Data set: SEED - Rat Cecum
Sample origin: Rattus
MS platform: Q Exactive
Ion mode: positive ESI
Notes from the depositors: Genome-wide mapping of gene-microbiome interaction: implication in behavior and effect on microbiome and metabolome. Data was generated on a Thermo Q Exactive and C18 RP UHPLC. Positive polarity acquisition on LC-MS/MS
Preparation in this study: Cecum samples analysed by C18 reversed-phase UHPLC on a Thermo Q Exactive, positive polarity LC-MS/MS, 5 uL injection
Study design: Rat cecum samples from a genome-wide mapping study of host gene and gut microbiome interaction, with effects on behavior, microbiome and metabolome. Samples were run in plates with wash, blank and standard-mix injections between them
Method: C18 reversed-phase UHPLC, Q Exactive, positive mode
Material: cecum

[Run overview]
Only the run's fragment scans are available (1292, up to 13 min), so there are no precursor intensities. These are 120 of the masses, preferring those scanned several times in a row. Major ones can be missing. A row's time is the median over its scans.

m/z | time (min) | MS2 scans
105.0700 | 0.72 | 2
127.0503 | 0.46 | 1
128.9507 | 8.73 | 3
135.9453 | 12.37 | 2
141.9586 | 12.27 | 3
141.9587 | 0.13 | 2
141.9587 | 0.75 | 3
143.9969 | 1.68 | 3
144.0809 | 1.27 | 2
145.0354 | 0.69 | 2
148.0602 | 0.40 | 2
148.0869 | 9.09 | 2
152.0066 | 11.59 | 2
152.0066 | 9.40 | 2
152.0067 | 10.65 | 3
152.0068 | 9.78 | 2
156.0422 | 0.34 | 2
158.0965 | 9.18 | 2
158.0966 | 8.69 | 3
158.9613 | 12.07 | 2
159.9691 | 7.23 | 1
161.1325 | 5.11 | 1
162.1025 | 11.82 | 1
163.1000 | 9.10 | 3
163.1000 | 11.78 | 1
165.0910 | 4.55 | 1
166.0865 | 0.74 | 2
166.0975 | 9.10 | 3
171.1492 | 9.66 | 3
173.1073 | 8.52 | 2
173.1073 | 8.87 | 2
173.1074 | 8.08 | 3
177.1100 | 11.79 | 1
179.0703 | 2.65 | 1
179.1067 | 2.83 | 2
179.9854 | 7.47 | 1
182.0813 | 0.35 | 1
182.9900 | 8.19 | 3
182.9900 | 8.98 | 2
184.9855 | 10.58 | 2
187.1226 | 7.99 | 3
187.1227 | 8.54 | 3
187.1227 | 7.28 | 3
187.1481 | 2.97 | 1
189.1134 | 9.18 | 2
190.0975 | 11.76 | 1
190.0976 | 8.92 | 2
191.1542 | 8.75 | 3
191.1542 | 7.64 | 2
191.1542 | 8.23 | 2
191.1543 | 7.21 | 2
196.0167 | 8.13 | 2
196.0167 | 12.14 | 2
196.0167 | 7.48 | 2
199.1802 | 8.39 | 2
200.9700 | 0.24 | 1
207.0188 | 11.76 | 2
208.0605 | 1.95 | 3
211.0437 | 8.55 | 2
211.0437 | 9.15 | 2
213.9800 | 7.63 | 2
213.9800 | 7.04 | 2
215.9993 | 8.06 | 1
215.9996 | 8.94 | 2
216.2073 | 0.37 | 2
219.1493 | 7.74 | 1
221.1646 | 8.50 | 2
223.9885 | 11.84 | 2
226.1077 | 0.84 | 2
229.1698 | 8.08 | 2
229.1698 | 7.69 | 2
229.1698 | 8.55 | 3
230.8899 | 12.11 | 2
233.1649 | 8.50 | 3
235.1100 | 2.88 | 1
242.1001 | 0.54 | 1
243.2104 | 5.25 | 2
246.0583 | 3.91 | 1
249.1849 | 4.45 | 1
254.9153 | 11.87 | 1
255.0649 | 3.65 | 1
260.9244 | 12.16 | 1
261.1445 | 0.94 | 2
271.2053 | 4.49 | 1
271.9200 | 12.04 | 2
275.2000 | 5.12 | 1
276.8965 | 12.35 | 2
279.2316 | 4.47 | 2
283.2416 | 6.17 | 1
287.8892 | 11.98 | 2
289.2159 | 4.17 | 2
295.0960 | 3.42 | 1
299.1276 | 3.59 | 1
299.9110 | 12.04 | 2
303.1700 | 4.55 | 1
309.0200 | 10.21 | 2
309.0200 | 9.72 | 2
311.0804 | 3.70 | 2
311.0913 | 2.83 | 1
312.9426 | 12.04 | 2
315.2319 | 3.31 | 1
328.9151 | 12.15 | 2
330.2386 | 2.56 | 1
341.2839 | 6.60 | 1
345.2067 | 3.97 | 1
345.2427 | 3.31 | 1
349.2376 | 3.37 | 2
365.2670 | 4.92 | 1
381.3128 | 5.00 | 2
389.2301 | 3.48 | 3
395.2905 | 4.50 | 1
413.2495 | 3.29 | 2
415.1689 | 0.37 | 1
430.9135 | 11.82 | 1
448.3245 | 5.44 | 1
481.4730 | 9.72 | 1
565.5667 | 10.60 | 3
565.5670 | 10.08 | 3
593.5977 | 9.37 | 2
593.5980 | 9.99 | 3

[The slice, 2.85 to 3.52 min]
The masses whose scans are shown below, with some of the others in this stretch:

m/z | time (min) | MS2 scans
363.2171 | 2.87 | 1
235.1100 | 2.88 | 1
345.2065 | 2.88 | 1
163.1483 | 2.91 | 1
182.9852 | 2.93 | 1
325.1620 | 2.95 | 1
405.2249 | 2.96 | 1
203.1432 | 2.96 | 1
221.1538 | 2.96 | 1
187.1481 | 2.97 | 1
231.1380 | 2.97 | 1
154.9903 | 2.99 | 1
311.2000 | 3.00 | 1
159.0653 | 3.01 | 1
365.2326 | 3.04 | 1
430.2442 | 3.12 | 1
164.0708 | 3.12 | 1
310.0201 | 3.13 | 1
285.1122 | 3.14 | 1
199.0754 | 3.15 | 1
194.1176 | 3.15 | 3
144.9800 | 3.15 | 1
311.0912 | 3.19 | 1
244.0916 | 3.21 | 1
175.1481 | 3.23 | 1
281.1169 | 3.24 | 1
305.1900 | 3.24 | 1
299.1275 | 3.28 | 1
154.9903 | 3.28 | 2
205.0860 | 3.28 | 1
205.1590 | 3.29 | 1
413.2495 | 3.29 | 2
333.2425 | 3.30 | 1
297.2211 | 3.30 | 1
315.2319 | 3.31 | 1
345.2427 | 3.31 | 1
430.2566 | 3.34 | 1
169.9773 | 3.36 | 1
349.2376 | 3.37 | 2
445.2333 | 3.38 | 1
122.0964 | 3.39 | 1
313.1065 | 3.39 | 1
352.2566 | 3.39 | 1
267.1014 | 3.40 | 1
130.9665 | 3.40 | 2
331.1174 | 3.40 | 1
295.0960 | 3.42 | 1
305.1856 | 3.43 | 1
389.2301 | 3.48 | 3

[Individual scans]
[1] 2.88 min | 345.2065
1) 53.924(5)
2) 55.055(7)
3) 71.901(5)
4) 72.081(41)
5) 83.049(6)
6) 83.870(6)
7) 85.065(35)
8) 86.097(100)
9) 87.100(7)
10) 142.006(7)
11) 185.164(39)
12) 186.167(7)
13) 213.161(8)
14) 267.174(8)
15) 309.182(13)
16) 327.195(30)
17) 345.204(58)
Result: Neutral losses: H2O to 327.195. Fragments with one fitting formula: 86.097 C5H12N+, 85.065 C5H9O+, 83.049 C5H7O+, 72.081 C4H10N+, 55.055 C4H7+.

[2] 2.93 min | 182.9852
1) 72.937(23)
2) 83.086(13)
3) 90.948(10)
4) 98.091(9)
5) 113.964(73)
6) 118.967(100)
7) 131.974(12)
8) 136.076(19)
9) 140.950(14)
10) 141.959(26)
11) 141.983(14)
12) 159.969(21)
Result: Likely inorganic or metal-containing ion. Estimated probability 0.80.

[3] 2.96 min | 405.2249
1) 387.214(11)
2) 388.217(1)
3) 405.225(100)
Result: C21H34NaO6+; most likely C21H34O6 as [M+Na]+. No structure assigned. Estimated probability 0.98.
Fragment ions: 405.225: C21H34NaO6+ (precursor) | 387.214: C21H32NaO5+ loss of H2O
Possible structures for C21H34O6 [M+Na]+ (probability): Sarcostin, CC(O)C1(O)CCC2(O)C3(O)CC=C4CC(O)CCC4(C)C3CC(O)C12C 16% | CC(O)C1(O)CCC2(O)C3CC=C4CC(O)CCC4(C)C3C(O)C2(O)C1C 3% | something else 81%

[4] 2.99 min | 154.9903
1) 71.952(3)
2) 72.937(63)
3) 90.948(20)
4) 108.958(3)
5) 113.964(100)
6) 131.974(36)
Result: Likely inorganic or metal-containing ion. Estimated probability 0.80.

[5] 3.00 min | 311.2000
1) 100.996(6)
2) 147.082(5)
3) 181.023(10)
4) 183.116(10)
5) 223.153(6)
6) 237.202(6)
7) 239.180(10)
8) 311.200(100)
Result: Tentative composition C21H27O2+.

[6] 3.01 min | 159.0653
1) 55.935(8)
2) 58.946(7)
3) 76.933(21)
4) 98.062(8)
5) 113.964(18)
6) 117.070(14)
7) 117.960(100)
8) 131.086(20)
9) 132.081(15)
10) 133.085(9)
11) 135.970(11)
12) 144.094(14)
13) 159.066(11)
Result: Tentative composition C7H11O4+. This scan alone may not settle the call.

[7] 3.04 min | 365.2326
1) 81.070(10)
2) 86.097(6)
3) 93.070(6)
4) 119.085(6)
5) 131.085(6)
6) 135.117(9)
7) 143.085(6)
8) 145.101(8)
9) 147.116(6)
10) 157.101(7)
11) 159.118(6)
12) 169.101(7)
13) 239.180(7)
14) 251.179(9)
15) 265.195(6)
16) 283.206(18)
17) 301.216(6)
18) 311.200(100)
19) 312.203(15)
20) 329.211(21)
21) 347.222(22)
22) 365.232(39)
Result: C21H33O5+; most likely C21H32O5 as [M+H]+. No structure assigned. Estimated probability 0.83.
Fragment ions: 365.232: C21H33O5+ (precursor) | 347.222: C21H31O4+ loss of H2O | 329.211: C21H29O3+ loss of 2 H2O | 311.200: C21H27O2+ loss of 3 H2O | 301.216: C20H29O2+ loss of CH2O2 + H2O | 283.206: C20H27O+ | 265.195: C20H25+ | 251.179: C19H23+ | 239.180: C18H23+ | 169.101: C13H13+ | 159.118: C12H15+ | 157.101: C12H13+ | 147.116: C11H15+ | 145.101: C11H13+ | 143.085: C11H11+ | 135.117: C10H15+ | 131.085: C10H11+ | 119.085: C9H11+ | 93.070: C7H9+ | 81.070: C6H9+
Possible structures for C21H32O5 [M+H]+ (probability): 3a,11b,21-Trihydroxy-20-oxo-5b-pregnan-18-al, CC12CCC(O)CC1CCC1C2C(O)CC2(C=O)C(C(=O)CO)CCC12 27% | Tetrahydrocortisone, CC12CCC(O)CC1CCC1C2C(=O)CC2(C)C1CCC2(O)C(=O)CO 16% | Tetrahydroaldosterone, CC12CCC(O)CC1CCC1C2C2CC3(C(O)O2)C(C(=O)CO)CCC13 5% | something else 52%

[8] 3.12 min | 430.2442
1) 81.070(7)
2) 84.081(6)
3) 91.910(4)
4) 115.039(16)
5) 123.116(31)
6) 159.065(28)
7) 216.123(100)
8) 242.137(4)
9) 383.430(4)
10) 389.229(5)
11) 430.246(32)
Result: Likely COC(=O)CCC(=O)OCCN1C(C)(C)CC(OC(=O)CCC(=O)OC)CC1(C)C (C21H35NO8, [M+H]+). Estimated probability 0.77. Class: Carboxylic acids and derivatives.
Fragment ions: 430.246: C21H36NO8+ (precursor) | 216.123: C10H18NO4+ | 159.065: C7H11O4+ from *CCOC(=O)CCC(=O)OC | 123.116: C9H15+ | 115.039: C5H7O3+ from *C(=O)CCC(=O)OC | 84.081: C5H10N+ tetrahydropyridinium (piperidine type) | 81.070: C6H9+
Possible structures for C21H35NO8 [M+H]+ (probability): COC(=O)CCC(=O)OCCN1C(C)(C)CC(OC(=O)CCC(=O)OC)CC1(C)C 77% | something else 23%

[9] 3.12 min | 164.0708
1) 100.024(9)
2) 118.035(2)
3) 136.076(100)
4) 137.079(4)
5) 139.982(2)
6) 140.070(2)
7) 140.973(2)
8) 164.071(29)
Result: The ion is C9H10NO2+. This scan alone may not settle the call. Estimated probability 0.97.
Fragment ions: 164.071: C9H10NO2+ (precursor) | 136.076: C8H10NO+ loss of CO

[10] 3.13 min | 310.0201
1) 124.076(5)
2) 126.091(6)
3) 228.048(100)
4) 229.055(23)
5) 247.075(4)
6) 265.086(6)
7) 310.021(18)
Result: Tentative composition C13H12NO4S2+. Estimated probability 0.69.
Fragment ions: 310.021: C13H12NO4S2+ (precursor) | 229.055: C13H11NOS+• | 228.048: C13H10NOS+ loss of H2O3S

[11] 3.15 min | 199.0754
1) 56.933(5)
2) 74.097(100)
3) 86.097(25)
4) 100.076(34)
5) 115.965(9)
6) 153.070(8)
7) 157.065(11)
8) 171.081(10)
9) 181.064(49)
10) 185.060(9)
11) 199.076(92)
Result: Neutral losses: H2O to 181.064, C2H2O to 157.065. Fragments with one fitting formula: 74.097 C4H12N+.

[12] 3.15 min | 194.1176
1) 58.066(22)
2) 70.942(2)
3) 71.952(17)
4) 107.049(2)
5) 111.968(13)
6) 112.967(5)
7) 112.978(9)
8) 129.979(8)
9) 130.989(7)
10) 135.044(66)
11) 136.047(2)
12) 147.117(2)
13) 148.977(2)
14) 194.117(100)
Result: C11H16NO2+; most likely C11H16NO2 as [M]+. No structure assigned. Estimated probability 0.81.
Fragment ions: 194.117: C11H16NO2+ (precursor) | 135.044: C8H7O2+ loss of C3H9N | 58.066: C3H8N+ loss of C8H8O2
Possible structures for C11H16NO2 [M]+ (probability): (4-carboxyphenyl)methyl-trimethylazanium, C[N+](C)(C)Cc1ccc(C(=O)O)cc1 48% | (3-carboxyphenyl)methyl-trimethylazanium, C[N+](C)(C)Cc1cccc(C(=O)O)c1 3% | something else 49%

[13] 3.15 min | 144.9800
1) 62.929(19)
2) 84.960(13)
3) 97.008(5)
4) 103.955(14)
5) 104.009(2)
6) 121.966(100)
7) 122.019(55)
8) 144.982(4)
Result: Likely inorganic or metal-containing ion. Estimated probability 0.80.

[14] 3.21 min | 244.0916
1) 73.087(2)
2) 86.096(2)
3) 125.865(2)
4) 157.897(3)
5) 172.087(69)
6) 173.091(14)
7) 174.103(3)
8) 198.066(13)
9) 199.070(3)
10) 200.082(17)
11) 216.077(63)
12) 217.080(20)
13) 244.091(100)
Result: [M+H]+ of C12H10N4O2; best candidate, uncertain: lumichrome, Cc1cc2nc3[nH]c(=O)[nH]c(=O)c3nc2cc1C. Estimated probability 0.58. Class: Pteridines and derivatives. What was isolated is the M+1 isotope of that ion.

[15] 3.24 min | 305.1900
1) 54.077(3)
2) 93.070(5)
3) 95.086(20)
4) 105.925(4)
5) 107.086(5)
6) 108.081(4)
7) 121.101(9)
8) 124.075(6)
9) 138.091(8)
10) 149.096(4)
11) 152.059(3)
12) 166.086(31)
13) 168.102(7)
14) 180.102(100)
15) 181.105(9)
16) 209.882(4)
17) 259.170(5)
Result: Fragments with one fitting formula: 121.101 C9H13+, 107.086 C8H11+, 95.086 C7H11+, 93.070 C7H9+.

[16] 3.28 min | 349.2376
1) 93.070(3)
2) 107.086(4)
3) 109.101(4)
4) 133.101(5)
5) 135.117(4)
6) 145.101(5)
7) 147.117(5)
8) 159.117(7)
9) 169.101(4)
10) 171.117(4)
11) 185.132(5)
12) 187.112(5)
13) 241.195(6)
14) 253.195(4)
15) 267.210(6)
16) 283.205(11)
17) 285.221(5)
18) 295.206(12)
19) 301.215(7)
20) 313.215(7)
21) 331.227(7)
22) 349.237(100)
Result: [M+H]+ of C21H32O4; a weak lead is Alfadolone, CC12CC(=O)C3C(CCC4CC(O)CCC43C)C1CCC2C(=O)CO or something close to it. Estimated probability 0.64.
Fragment ions: 349.237: C21H33O4+ (precursor) | 331.227: C21H31O3+ loss of H2O | 313.215: C21H29O2+ loss of 2 H2O | 301.215: C20H29O2+ loss of CH4O2 | 295.206: C21H27O+ loss of 3 H2O | 285.221: C20H29O+ loss of CH2O2 + H2O | 283.205: C20H27O+ | 267.210: C20H27+ | 253.195: C19H25+ | 241.195: C18H25+ loss of C3H8O4 | 187.112: C13H15O+ loss of C8H18O3 | 185.132: C14H17+ loss of C7H16O4 | 171.117: C13H15+ loss of C8H18O4 | 169.101: C13H13+ | 159.117: C12H15+ loss of C9H18O4 | 147.117: C11H15+ | 145.101: C11H13+ | 135.117: C10H15+ | 133.101: C10H13+ | 109.101: C8H13+ | 107.086: C8H11+ | 93.070: C7H9+
Possible structures for C21H32O4 [M+H]+ (probability): Alfadolone, CC12CC(=O)C3C(CCC4CC(O)CCC43C)C1CCC2C(=O)CO 42% | CC(=O)C1(O)CCC2C3CCC4CC(O)CCC4(C)C3C(=O)CC21C 14% | CC12CCCCC1CCC1C2C2CC3(C(O)O2)C(C(=O)CO)CCC13 9% | CC12CCC(O)CC1CCC1C2CCC2(C)C1CC1OC12C(=O)CO 4% | CC12CC3OC34C(CCC3CCCCC34C)C1CCC2(O)C(=O)CO 4% | something else 27%

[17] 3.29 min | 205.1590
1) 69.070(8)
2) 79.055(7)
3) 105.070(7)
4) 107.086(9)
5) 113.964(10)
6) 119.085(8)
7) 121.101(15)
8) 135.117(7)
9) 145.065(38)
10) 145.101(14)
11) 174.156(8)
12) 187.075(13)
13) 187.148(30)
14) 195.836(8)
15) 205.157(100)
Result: Neutral losses: H2O to 187.148. Fragments with one fitting formula: 145.101 C11H13+, 135.117 C10H15+, 121.101 C9H13+, 119.085 C9H11+, 107.086 C8H11+, 105.070 C8H9+, 79.055 C6H7+, 69.070 C5H9+.

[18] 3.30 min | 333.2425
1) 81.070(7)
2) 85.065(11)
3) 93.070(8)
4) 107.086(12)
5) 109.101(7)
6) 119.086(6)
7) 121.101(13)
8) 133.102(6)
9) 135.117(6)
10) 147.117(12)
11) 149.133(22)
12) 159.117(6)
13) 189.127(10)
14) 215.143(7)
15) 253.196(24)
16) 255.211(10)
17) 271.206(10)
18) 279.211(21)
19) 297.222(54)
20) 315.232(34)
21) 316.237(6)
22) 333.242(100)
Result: [M+H]+ of C21H32O3; a weak lead is Alfaxalone, CC(=O)C1CCC2C3CCC4CC(O)CCC4(C)C3C(=O)CC12C or something close to it. Estimated probability 0.68. Class: Steroids and steroid derivatives.
Fragment ions: 333.242: C21H33O3+ (precursor) | 315.232: C21H31O2+ loss of H2O | 297.222: C21H29O+ loss of 2 H2O | 279.211: C21H27+ loss of 3 H2O | 271.206: C19H27O+ loss of C2H6O2 | 255.211: C19H27+ loss of C2H6O3 | 215.143: C15H19O+ loss of C6H14O2 | 189.127: C13H17O+ loss of C8H16O2 | 159.117: C12H15+ loss of C9H18O3 | 149.133: C11H17+ loss of C10H16O3 | 147.117: C11H15+ loss of C10H18O3 | 135.117: C10H15+ loss of C11H18O3 | 133.102: C10H13+ | 121.101: C9H13+ | 119.086: C9H11+ | 109.101: C8H13+ | 107.086: C8H11+ | 93.070: C7H9+ | 85.065: C5H9O+ | 81.070: C6H9+
Possible structures for C21H32O3 [M+H]+ (probability): Alfaxalone, CC(=O)C1CCC2C3CCC4CC(O)CCC4(C)C3C(=O)CC12C 45% | CC(=O)C1CCC2C3CCC4CC(O)CCC4(C)C3C3OC3C12C 7% | CC(=O)C1CCC2C3CCC4CC(O)CCC4(C)C34OC4CC12C 5% | CC1OC2C(=O)C3C(CCC4CC(O)CCC43C)C3CCC1C23C 5% | CC(=O)C1CCC2C3CCC4CCC(O)CC4(C)C3C(=O)CC12C 5% | something else 33%

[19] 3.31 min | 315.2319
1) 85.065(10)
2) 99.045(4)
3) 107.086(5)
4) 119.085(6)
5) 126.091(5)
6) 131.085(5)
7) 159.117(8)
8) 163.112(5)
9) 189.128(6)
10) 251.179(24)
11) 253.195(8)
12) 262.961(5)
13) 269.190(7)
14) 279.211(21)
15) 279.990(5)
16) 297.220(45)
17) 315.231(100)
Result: Comes out with scan 18, and together they fit one molecule, C21H32O3, as [M+H]+ there and [M+H-H2O]+ here. That would make the ion C21H31O2+.
Fragment ions: 315.231: C21H31O2+ (precursor) | 279.211: C21H27+ loss of 2 H2O | 269.190: C19H25O+ loss of C2H6O | 253.195: C19H25+ loss of C2H6O2 | 251.179: C19H23+ | 189.128: C13H17O+ loss of C8H14O | 163.112: C11H15O+ loss of C10H16O | 159.117: C12H15+ loss of C9H16O2 | 131.085: C10H11+ loss of C11H20O2 | 119.085: C9H11+ loss of C12H20O2 | 107.086: C8H11+ | 99.045: C5H7O2+ | 85.065: C5H9O+

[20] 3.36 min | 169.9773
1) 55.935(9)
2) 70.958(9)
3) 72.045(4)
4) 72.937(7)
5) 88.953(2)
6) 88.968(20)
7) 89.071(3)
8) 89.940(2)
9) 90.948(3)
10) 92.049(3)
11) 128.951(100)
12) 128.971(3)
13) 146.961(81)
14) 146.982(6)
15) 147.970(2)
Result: Likely inorganic or metal-containing ion. Estimated probability 0.80.

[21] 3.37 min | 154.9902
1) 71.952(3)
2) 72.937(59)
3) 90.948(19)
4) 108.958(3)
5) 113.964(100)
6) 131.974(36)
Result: Likely inorganic or metal-containing ion. Estimated probability 0.80.

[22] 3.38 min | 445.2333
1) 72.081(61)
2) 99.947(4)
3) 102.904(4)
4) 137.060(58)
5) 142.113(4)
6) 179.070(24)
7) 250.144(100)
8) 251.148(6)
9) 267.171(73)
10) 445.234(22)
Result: [M+H]+ of C24H32N2O6; best candidate, uncertain: JBIR-94, COc1cc(CCC(=O)NCCCCNC(=O)CCc2ccc(O)c(OC)c2)ccc1O. Estimated probability 0.70. Class: Phenols.
Fragment ions: 445.234: C24H33N2O6+ (precursor) | 267.171: C14H23N2O3+ loss of C10H10O3 | 250.144: C14H20NO3+ loss of C10H13NO3 | 179.070: C10H11O3+ | 137.060: C8H9O2+ | 72.081: C4H10N+
Possible structures for C24H32N2O6 [M+H]+ (probability): JBIR-94, COc1cc(CCC(=O)NCCCCNC(=O)CCc2ccc(O)c(OC)c2)ccc1O 70% | something else 30%

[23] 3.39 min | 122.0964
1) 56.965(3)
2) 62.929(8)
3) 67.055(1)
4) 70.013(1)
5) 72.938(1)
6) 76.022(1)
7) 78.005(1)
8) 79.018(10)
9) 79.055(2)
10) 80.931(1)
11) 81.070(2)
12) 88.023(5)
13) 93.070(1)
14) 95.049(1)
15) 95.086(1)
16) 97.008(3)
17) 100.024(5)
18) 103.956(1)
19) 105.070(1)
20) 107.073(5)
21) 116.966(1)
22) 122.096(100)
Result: C8H12N+; most likely C8H11N as [M+H]+. No structure assigned.

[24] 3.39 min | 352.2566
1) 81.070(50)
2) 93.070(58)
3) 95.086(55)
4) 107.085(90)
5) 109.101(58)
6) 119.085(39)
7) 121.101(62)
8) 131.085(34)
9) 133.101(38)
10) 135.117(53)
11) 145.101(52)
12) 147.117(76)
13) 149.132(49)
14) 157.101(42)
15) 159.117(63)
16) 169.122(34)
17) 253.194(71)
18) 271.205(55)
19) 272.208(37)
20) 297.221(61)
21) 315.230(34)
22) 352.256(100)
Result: Fragments with one fitting formula: 149.132 C11H17+, 147.117 C11H15+, 145.101 C11H13+, 135.117 C10H15+, 133.101 C10H13+, 131.085 C10H11+, 121.101 C9H13+, 119.085 C9H11+, 109.101 C8H13+, 107.085 C8H11+, 95.086 C7H11+, 93.070 C7H9+, 81.070 C6H9+.

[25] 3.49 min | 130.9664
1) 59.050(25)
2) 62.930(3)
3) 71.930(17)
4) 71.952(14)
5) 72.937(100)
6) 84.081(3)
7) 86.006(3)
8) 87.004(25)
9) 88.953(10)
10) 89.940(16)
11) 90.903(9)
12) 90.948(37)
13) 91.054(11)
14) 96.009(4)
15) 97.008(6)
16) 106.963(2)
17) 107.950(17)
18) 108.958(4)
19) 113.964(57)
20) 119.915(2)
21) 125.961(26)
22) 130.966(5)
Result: Likely inorganic or metal-containing ion. Estimated probability 0.80.

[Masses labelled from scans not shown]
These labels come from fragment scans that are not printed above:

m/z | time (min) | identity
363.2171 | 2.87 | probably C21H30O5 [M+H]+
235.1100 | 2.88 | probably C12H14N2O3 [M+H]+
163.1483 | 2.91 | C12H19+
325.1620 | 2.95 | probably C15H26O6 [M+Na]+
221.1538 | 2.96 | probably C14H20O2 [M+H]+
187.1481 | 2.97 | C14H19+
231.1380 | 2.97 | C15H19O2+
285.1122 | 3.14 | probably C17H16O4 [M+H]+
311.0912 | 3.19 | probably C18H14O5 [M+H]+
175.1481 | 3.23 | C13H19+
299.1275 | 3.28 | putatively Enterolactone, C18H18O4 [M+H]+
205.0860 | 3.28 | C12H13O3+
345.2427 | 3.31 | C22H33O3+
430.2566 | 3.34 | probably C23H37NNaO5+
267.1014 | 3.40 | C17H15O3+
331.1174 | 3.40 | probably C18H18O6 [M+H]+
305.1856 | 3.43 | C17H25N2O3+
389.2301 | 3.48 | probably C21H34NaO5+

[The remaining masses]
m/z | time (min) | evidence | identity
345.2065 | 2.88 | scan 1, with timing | probably [M+H-H2O]+ of the molecule that gives 363.2171 (C21H30O5)
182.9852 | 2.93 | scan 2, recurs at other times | probably an inorganic or metal-containing ion (perhaps background, or a peak's tail)
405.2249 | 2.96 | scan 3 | probably C21H34O6 [M+Na]+
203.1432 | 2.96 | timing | probably [M+H-H2O]+ of the molecule that gives 221.1538 (C14H20O2)
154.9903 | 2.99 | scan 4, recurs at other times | probably an inorganic or metal-containing ion (perhaps background, or a peak's tail)
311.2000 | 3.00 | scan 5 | tentatively C21H27O2+
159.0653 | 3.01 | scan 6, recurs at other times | tentatively C7H11O4+ (perhaps background, or a peak's tail)
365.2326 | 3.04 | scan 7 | probably C21H32O5 [M+H]+
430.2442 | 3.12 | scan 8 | likely COC(=O)CCC(=O)OCCN1C(C)(C)CC(OC(=O)CCC(=O)OC)CC1(C)C, C21H35NO8 [M+H]+, usually a lab contaminant
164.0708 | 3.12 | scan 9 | probably C9H10NO2+
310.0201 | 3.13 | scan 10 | tentatively C13H12NO4S2+
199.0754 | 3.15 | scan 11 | unassigned
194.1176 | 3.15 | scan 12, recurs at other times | probably C11H16NO2 [M]+ (perhaps background, or a peak's tail)
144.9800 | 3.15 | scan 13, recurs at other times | probably an inorganic or metal-containing ion (perhaps background, or a peak's tail)
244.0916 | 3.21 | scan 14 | perhaps an isotope peak of C12H11N4O2+
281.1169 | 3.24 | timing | probably [M+H-H2O]+ of the molecule that gives 299.1275 (putatively Enterolactone)
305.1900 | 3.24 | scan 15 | unassigned
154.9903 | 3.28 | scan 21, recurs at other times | probably an inorganic or metal-containing ion (perhaps background, or a peak's tail)
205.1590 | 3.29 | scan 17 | unassigned
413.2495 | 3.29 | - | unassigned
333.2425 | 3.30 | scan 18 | tentatively Alfaxalone or an isomer, C21H32O3 [M+H]+
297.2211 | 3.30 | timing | probably [M+H-2H2O]+ of the molecule that gives 333.2425 (tentatively Alfaxalone or an isomer)
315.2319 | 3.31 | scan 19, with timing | probably [M+H-H2O]+ of the molecule that gives 333.2425 (tentatively Alfaxalone or an isomer)
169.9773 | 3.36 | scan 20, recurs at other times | probably an inorganic or metal-containing ion (perhaps background, or a peak's tail)
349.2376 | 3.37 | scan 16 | tentatively Alfadolone or an isomer, C21H32O4 [M+H]+
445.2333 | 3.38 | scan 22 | tentatively JBIR-94, C24H32N2O6 [M+H]+
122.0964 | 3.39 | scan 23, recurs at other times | probably C8H11N [M+H]+ (perhaps background, or a peak's tail)
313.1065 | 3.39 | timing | probably [M+H-H2O]+ of the molecule that gives 331.1174 (C18H18O6)
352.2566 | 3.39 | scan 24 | unassigned
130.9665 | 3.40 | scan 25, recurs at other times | probably an inorganic or metal-containing ion (perhaps background, or a peak's tail)
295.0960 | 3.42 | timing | probably [M+H-2H2O]+ of the molecule that gives 331.1174 (C18H18O6)

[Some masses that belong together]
- At 2.87 min, 2 masses probably come from one molecule, C21H30O5: 363.2171 [M+H]+ and 345.2065 [M+H-H2O]+.
- At 2.96 min, 2 masses probably come from one molecule, C14H20O2: 221.1538 [M+H]+ and 203.1432 [M+H-H2O]+.
- At 3.28 min, 2 masses probably come from one molecule, putatively Enterolactone (C18H18O4): 299.1275 [M+H]+ and 281.1169 [M+H-H2O]+.
- At 3.30 min, 3 masses probably come from one molecule, tentatively Alfaxalone or an isomer (C21H32O3): 333.2425 [M+H]+, 315.2319 [M+H-H2O]+ and 297.2211 [M+H-2H2O]+.
- At 3.40 min, 3 masses probably come from one molecule, C18H18O6: 331.1174 [M+H]+, 313.1065 [M+H-H2O]+ and 295.0960 [M+H-2H2O]+.